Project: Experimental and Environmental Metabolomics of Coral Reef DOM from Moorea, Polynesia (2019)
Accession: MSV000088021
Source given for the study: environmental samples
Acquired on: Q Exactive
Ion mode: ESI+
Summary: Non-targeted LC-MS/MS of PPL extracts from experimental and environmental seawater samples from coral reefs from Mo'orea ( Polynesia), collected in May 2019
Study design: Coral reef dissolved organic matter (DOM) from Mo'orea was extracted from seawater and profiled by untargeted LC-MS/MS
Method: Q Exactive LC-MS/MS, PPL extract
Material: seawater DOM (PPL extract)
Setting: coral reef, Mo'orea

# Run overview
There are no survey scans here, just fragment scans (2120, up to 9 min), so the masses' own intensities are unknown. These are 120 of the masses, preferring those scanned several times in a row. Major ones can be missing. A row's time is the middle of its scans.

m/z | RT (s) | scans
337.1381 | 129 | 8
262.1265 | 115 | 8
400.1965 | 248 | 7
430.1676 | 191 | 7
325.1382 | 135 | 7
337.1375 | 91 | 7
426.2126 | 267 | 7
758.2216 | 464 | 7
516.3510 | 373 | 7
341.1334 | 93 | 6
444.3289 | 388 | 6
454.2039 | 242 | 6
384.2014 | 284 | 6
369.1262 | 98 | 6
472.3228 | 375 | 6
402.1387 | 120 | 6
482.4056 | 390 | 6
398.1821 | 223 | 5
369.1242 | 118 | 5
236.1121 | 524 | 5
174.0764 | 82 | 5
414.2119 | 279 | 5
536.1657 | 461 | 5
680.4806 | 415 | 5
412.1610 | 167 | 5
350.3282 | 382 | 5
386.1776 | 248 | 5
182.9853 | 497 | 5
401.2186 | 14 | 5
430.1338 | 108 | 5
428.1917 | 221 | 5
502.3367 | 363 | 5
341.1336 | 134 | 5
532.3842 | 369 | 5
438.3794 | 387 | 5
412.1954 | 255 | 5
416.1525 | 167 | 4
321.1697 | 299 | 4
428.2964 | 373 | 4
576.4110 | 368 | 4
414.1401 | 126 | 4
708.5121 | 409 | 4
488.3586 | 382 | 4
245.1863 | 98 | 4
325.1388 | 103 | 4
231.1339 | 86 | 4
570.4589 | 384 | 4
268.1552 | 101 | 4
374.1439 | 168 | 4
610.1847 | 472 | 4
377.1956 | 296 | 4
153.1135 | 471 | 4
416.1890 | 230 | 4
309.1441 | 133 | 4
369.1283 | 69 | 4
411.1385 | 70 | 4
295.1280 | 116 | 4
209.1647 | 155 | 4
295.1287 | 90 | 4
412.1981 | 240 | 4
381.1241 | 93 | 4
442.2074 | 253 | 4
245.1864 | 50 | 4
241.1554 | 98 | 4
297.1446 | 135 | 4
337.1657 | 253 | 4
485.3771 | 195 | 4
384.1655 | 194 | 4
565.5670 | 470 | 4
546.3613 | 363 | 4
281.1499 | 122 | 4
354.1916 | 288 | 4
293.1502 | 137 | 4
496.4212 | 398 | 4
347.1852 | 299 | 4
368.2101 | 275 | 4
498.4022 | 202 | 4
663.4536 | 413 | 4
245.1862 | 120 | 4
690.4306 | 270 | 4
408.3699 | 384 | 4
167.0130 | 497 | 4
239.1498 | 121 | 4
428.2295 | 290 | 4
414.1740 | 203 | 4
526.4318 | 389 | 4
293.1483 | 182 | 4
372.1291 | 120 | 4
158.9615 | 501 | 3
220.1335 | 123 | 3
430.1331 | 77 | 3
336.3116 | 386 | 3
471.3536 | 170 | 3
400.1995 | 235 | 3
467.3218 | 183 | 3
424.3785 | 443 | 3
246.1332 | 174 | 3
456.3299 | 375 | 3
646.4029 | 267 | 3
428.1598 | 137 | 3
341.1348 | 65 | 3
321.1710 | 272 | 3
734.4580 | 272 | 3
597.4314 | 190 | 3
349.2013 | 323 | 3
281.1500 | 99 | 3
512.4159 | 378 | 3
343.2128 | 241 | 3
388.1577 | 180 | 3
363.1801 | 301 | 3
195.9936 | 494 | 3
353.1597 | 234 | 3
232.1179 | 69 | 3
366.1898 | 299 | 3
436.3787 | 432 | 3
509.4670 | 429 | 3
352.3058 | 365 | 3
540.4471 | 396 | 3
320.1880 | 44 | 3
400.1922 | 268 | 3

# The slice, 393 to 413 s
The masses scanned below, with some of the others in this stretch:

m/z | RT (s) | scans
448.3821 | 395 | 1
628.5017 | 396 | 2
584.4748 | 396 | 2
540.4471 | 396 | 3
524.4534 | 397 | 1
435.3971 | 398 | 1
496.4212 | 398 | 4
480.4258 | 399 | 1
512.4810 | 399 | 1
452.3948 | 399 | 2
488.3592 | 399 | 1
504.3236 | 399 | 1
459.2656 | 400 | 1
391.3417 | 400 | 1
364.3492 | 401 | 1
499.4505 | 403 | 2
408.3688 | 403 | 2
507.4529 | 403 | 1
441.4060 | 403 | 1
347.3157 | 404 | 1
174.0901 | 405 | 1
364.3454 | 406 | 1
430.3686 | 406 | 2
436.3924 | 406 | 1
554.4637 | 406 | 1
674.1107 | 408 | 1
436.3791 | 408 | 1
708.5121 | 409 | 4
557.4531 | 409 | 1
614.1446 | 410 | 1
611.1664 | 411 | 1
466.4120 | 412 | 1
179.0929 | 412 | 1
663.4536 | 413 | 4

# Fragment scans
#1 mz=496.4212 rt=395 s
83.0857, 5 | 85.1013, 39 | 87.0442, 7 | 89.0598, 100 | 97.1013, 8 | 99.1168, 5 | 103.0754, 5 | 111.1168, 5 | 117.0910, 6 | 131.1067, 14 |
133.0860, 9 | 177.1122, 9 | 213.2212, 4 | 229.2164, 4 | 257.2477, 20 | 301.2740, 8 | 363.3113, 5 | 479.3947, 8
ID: [M+NH4]+ of C26H54O7; a weak lead is 3,6,9,12,15,18-Hexaoxadotriacontan-1-ol, CCCCCCCCCCCCCCOCCOCCOCCOCCOCCOCCO or something close to it. Class: Organooxygen compounds.
Peak assignments: 479.3947 C26H55O7+; 363.3113 C20H43O5+; 257.2477 C16H33O2+; 229.2164 C14H29O2+; 213.2212 C14H29O+; 131.1067 C7H15O2+; 117.0910 C6H13O2+; 111.1168 C8H15+; 103.0754 C5H11O2+; 99.1168 C7H15+; 97.1013 C7H13+; 87.0442 C4H7O2+; 85.1013 C6H13+; 83.0857 C6H11+
Ranked candidates for C26H54O7 [M+NH4]+: 3,6,9,12,15,18-Hexaoxadotriacontan-1-ol, CCCCCCCCCCCCCCOCCOCCOCCOCCOCCOCCO: 29%; CCCCCCCCCCCCOCCOCCOCCOCCOCC(C)OCC(C)O (in silico): 4%; not listed: 67%

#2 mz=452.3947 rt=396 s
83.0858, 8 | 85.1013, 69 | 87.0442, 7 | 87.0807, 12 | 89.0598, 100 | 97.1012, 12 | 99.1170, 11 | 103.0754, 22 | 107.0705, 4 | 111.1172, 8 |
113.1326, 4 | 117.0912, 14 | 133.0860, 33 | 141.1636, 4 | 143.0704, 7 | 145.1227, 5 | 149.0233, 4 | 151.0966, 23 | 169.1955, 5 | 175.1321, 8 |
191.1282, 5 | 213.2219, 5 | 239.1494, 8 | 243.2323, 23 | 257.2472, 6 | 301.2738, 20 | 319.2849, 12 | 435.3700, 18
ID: [M+NH4]+ of C24H50O6; a weak lead is CCCCCCCCCCCCCCOCCOCCOCCOCCOCCO or something close to it.
Peak assignments: 435.3700 C24H51O6+; 319.2849 C18H39O4+; 243.2323 C15H31O2+; 239.1494 C10H23O6+; 213.2219 C14H29O+; 191.1282 C9H19O4+; 175.1321 C9H19O3+; 169.1955 C12H25+; 151.0966 C6H15O4+; 145.1227 C8H17O2+; 143.0704 C7H11O3+; 141.1636 C10H21+; 117.0912 C6H13O2+; 113.1326 C8H17+; 111.1172 C8H15+; 107.0705 C4H11O3+; 103.0754 C5H11O2+; 99.1170 C7H15+; 97.1012 C7H13+; 87.0807 C5H11O+; 87.0442 C4H7O2+; 85.1013 C6H13+; 83.0858 C6H11+

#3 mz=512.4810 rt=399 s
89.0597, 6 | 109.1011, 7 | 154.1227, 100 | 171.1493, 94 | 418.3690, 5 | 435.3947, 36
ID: Low-mass fragments fit 171.1493 C9H19N2O+, 154.1227 C9H16NO+, 109.1011 C8H13+, 89.0597 C4H9O2+.

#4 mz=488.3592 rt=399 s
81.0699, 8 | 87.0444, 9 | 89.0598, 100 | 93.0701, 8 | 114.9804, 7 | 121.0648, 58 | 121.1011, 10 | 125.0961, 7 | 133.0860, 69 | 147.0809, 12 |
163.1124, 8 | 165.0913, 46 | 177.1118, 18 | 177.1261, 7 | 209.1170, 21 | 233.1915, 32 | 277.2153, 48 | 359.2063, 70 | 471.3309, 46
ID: Likely CC(C)(C)CC(C)(C)c1ccc(OCCOCCOCCOCCOCCOCCO)cc1 (C26H46O7, [M+NH4]+).
Peak assignments: 471.3309 C26H47O7+; 359.2063 C18H31O7+; 209.1170 C12H17O3+; 165.0913 C10H13O2+; 163.1124 C11H15O+; 147.0809 C10H11O+; 125.0961 C8H13O+; 121.1011 C9H13+; 121.0648 C8H9O+; 93.0701 C7H9+; 87.0444 C4H7O2+; 81.0699 C6H9+
Ranked candidates for C26H46O7 [M+NH4]+: CC(C)(C)CC(C)(C)c1ccc(OCCOCCOCCOCCOCCOCCO)cc1: 77%; not listed: 23%

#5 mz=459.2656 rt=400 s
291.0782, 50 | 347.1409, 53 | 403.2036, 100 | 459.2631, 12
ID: Tentative composition C27H40O4P+.
Peak assignments: 459.2631 C27H40O4P+ (precursor); 403.2036 C23H32O4P+; 347.1409 C19H24O4P+; 291.0782 C15H16O4P+

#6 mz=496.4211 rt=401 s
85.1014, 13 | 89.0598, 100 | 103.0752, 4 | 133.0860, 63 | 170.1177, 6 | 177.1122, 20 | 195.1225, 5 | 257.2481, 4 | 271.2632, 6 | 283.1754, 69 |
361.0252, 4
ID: Ion C26H58NO7+, likely [M+NH4]+ of C26H54O7; structure open.
Peak assignments: 283.1754 C12H27O7+; 271.2632 C17H35O2+; 257.2481 C16H33O2+; 195.1225 C8H19O5+; 170.1177 C9H16NO2+; 103.0752 C5H11O2+; 85.1014 C6H13+

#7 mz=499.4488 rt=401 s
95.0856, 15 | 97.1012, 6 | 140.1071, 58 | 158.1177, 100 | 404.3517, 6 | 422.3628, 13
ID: Probably CAR 22:1, C29H55NO4, as [M+NH4]+.
Peak assignments: 422.3628 C26H48NO3+; 404.3517 C26H46NO2+; 158.1177 C8H16NO2+; 140.1071 C8H14NO+; 97.1012 C7H13+; 95.0856 C7H11+

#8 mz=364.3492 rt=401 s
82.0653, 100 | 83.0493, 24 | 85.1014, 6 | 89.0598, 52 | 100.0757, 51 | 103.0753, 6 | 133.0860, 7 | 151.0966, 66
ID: Low-mass fragments fit 133.0860 C6H13O3+, 103.0753 C5H11O2+, 100.0757 C5H10NO+, 89.0598 C4H9O2+, 85.1014 C6H13+, 83.0493 C5H7O+, 82.0653 C5H8N+. Possible markers: 89.0598 (polyethylene glycol unit).

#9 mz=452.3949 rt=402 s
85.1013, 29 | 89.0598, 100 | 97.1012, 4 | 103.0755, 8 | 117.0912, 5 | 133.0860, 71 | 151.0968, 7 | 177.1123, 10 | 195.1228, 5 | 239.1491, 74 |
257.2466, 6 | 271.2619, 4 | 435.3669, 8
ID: Likely CCCCCCCCCCCCCCOCCOCCOCCOCCOCCO or a close isomer (C24H50O6, [M+NH4]+). Class: Organooxygen compounds.
Peak assignments: 435.3669 C24H51O6+; 239.1491 C10H23O6+; 195.1228 C8H19O5+; 151.0968 C6H15O4+; 117.0912 C6H13O2+; 103.0755 C5H11O2+; 97.1012 C7H13+; 85.1013 C6H13+

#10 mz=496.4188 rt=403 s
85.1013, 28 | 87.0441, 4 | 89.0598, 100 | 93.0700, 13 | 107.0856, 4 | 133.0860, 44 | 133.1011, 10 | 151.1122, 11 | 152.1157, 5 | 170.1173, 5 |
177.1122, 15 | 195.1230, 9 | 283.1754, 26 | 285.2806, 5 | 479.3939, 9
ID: [M+NH4]+ of C26H54O7; a weak lead is 3,6,9,12,15,18-Hexaoxadotriacontan-1-ol, CCCCCCCCCCCCCCOCCOCCOCCOCCOCCOCCO or something close to it.
Peak assignments: 479.3939 C26H55O7+; 283.1754 C12H27O7+; 195.1230 C8H19O5+; 170.1173 C9H16NO2+; 151.1122 C10H15O+; 133.1011 C10H13+; 107.0856 C8H11+; 93.0700 C7H9+; 87.0441 C4H7O2+; 85.1013 C6H13+
Ranked candidates for C26H54O7 [M+NH4]+: 3,6,9,12,15,18-Hexaoxadotriacontan-1-ol, CCCCCCCCCCCCCCOCCOCCOCCOCCOCCOCCO: 34%; not listed: 66%

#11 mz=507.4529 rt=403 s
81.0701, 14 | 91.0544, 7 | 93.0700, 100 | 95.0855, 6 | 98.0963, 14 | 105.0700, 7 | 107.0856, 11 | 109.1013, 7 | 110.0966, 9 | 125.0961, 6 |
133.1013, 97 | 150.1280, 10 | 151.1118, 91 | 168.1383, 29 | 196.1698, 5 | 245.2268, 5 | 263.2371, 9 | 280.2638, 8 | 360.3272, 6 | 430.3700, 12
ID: Tentative formulas, best first: C31H59N2O3+ 0.78. Top candidate: [M+H]+ of C31H58N2O3. If C31H59N2O3+: assigned ions: 430.3700 C28H48NO2+, 360.3272 C24H42NO+, 280.2638 C18H34NO+, 263.2371 C18H31O+, 245.2268 C18H29+, 196.1698 C12H22NO+, 168.1383 C10H18NO+, 151.1118 C10H15O+, 150.1280 C10H16N+, 133.1013 C10H13+, 125.0961 C8H13O+, 110.0966 C7H12N+, 109.1013 C8H13+, 107.0856 C8H11+, 105.0700 C8H9+, 98.0963 C6H12N+, 95.0855 C7H11+, 93.0700 C7H9+, 91.0544 C7H7+, 81.0701 C6H9+.

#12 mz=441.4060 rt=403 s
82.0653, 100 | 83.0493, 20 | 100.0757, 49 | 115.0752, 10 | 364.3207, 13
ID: Tentative composition C26H53N2O3+.
Peak assignments: 364.3207 C23H42NO2+; 115.0752 C6H11O2+; 100.0757 C5H10NO+; 83.0493 C5H7O+; 82.0653 C5H8N+

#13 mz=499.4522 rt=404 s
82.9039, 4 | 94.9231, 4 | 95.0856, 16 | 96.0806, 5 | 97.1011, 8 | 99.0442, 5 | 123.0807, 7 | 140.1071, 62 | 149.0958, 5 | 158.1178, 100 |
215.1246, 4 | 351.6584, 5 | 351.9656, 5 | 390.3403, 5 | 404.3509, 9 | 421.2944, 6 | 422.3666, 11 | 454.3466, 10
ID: Low-mass fragments fit 158.1178 C8H16NO2+, 140.1071 C8H14NO+, 123.0807 C8H11O+, 97.1011 C7H13+, 96.0806 C6H10N+, 95.0856 C7H11+.

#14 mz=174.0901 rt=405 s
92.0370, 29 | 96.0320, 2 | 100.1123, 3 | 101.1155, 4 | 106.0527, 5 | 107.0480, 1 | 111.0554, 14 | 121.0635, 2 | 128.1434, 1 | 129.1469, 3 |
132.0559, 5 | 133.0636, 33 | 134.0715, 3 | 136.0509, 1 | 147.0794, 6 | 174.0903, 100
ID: Mass differences fit HCN to 147.0794. Low-mass fragments fit 134.0715 C7H8N3+.

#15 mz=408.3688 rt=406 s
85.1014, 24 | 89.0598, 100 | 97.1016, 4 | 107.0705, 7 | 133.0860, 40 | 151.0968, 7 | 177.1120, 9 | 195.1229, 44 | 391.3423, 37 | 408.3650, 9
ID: [M+NH4]+ of C22H46O5; a weak lead is 2-[2-[2-(2-tetradecoxyethoxy)ethoxy]ethoxy]ethanol, CCCCCCCCCCCCCCOCCOCCOCCOCCO or something close to it.
Peak assignments: 408.3650 C22H50NO5+ (precursor); 391.3423 C22H47O5+; 195.1229 C8H19O5+; 151.0968 C6H15O4+; 107.0705 C4H11O3+; 97.1016 C7H13+; 85.1014 C6H13+

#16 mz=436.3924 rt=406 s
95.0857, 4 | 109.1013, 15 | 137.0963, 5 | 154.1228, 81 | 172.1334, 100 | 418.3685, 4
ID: Low-mass fragments fit 172.1334 C9H18NO2+, 154.1228 C9H16NO+, 109.1013 C8H13+.

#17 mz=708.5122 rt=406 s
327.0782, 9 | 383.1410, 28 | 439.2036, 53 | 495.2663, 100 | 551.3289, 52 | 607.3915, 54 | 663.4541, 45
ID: Mass differences fit C2H7N to 663.4541. Tentative formulas, best first: C44H71NO4P+ 0.11.

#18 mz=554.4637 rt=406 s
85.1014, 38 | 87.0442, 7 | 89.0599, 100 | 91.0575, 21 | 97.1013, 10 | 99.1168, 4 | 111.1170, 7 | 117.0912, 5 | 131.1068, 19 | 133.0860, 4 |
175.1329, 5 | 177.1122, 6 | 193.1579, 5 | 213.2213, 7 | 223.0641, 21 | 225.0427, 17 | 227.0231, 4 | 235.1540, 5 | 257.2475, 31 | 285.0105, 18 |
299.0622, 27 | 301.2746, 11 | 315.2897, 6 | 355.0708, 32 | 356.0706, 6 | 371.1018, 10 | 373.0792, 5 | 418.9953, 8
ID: [M+NH4]+ of C29H60O8; a weak lead is CCCCCCCCCCCCOCCOCCOCCOCCOCCOCCOCCOC(C)C or something close to it.
Peak assignments: 301.2746 C18H37O3+; 257.2475 C16H33O2+; 235.1540 C11H23O5+; 213.2213 C14H29O+; 175.1329 C9H19O3+; 131.1068 C7H15O2+; 117.0912 C6H13O2+; 111.1170 C8H15+; 99.1168 C7H15+; 97.1013 C7H13+; 87.0442 C4H7O2+; 85.1014 C6H13+
Ranked candidates for C29H60O8 [M+NH4]+: CCCCCCCCCCCCOCCOCCOCCOCCOCCOCCOCCOC(C)C: 18%; CCCCCCCCCCCCOCC(C)OCC(C)OCC(C)OCCOCCOCCOCCO: 4%; CCCCCCCCCCCCOCCOCCOCCOCCOCCCCCOCCOCCO: 4%; not listed: 74%

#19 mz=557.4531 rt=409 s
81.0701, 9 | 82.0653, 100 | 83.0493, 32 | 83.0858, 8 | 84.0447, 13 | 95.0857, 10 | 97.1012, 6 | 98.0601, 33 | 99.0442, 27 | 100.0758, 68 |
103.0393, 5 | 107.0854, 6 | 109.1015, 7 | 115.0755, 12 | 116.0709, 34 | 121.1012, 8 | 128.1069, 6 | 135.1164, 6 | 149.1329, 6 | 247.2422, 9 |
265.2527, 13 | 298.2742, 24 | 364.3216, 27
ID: Tentative composition C31H61N2O6+.
Peak assignments: 364.3216 C23H42NO2+; 298.2742 C18H36NO2+; 265.2527 C18H33O+; 247.2422 C18H31+; 149.1329 C11H17+; 135.1164 C10H15+; 128.1069 C7H14NO+; 121.1012 C9H13+; 116.0709 C5H10NO2+; 115.0755 C6H11O2+; 109.1015 C8H13+; 107.0854 C8H11+; 103.0393 C4H7O3+; 100.0758 C5H10NO+; 99.0442 C5H7O2+; 98.0601 C5H8NO+; 97.1012 C7H13+; 95.0857 C7H11+; 84.0447 C4H6NO+; 83.0858 C6H11+; 83.0493 C5H7O+; 82.0653 C5H8N+; 81.0701 C6H9+

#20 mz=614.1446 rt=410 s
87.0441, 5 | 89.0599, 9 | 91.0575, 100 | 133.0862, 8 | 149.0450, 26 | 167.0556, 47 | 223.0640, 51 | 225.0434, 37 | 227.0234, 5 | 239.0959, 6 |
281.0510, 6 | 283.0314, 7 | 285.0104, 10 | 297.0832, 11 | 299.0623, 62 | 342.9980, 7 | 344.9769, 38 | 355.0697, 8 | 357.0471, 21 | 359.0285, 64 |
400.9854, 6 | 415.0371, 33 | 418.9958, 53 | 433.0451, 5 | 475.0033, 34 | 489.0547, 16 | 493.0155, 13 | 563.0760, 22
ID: Likely siloxane background ion.

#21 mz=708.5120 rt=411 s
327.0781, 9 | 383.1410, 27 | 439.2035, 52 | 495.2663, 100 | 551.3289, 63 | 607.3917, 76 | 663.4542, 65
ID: Mass differences fit C2H7N to 663.4542. Tentative formulas, best first: C44H71NO4P+ 0.12.

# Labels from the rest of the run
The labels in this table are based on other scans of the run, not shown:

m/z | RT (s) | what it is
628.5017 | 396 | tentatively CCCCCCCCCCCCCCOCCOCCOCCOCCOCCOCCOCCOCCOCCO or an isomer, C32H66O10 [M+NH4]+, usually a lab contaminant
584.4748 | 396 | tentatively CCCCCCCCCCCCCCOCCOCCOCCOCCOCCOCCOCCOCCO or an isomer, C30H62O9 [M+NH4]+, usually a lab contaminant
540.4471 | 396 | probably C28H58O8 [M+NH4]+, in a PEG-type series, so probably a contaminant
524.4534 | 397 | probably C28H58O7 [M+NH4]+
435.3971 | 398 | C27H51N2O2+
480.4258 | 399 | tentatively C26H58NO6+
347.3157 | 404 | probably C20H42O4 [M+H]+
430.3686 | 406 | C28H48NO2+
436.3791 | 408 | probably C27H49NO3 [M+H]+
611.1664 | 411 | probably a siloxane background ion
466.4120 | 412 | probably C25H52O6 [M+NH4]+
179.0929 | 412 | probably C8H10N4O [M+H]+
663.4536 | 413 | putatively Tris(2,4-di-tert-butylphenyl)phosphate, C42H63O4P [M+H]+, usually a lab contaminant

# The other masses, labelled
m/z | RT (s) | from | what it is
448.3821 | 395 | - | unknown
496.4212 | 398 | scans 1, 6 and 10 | tentatively 3,6,9,12,15,18-Hexaoxadotriacontan-1-ol or an isomer, C26H54O7 [M+NH4]+, usually a lab contaminant
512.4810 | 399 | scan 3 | unknown
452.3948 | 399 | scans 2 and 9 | likely CCCCCCCCCCCCCCOCCOCCOCCOCCOCCO or an isomer, C24H50O6 [M+NH4]+, usually a lab contaminant
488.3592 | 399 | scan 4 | likely CC(C)(C)CC(C)(C)c1ccc(OCCOCCOCCOCCOCCOCCO)cc1, C26H46O7 [M+NH4]+, usually a lab contaminant
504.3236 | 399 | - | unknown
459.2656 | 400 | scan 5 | tentatively C27H40O4P+
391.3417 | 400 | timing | probably [M+H]+ of the molecule that gives 408.3688 (C22H46O5), usually a lab contaminant
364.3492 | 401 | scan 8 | unknown
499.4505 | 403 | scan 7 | likely CAR 22:1, C29H55NO4 [M+NH4]+
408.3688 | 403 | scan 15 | tentatively 2-[2-[2-(2-tetradecoxyethoxy)ethoxy]ethoxy]ethanol or an isomer, C22H46O5 [M+NH4]+, usually a lab contaminant
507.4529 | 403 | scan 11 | unknown
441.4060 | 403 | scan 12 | tentatively C26H53N2O3+
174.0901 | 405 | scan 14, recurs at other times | unknown (perhaps background, or a peak's tail)
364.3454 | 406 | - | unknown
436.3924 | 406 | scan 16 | unknown
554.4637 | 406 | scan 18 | tentatively CCCCCCCCCCCCOCCOCCOCCOCCOCCOCCOCCOC(C)C or an isomer, C29H60O8 [M+NH4]+, usually a lab contaminant
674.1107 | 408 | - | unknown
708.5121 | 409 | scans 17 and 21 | unknown
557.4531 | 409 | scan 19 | tentatively C31H61N2O6+
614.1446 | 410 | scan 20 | probably a siloxane background ion

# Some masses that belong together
- At 403 s, 2 masses probably come from one molecule, tentatively 2-[2-[2-(2-tetradecoxyethoxy)ethoxy]ethoxy]ethanol or an isomer (C22H46O5), usually a lab contaminant: 408.3688 [M+NH4]+ and 391.3417 [M+H]+.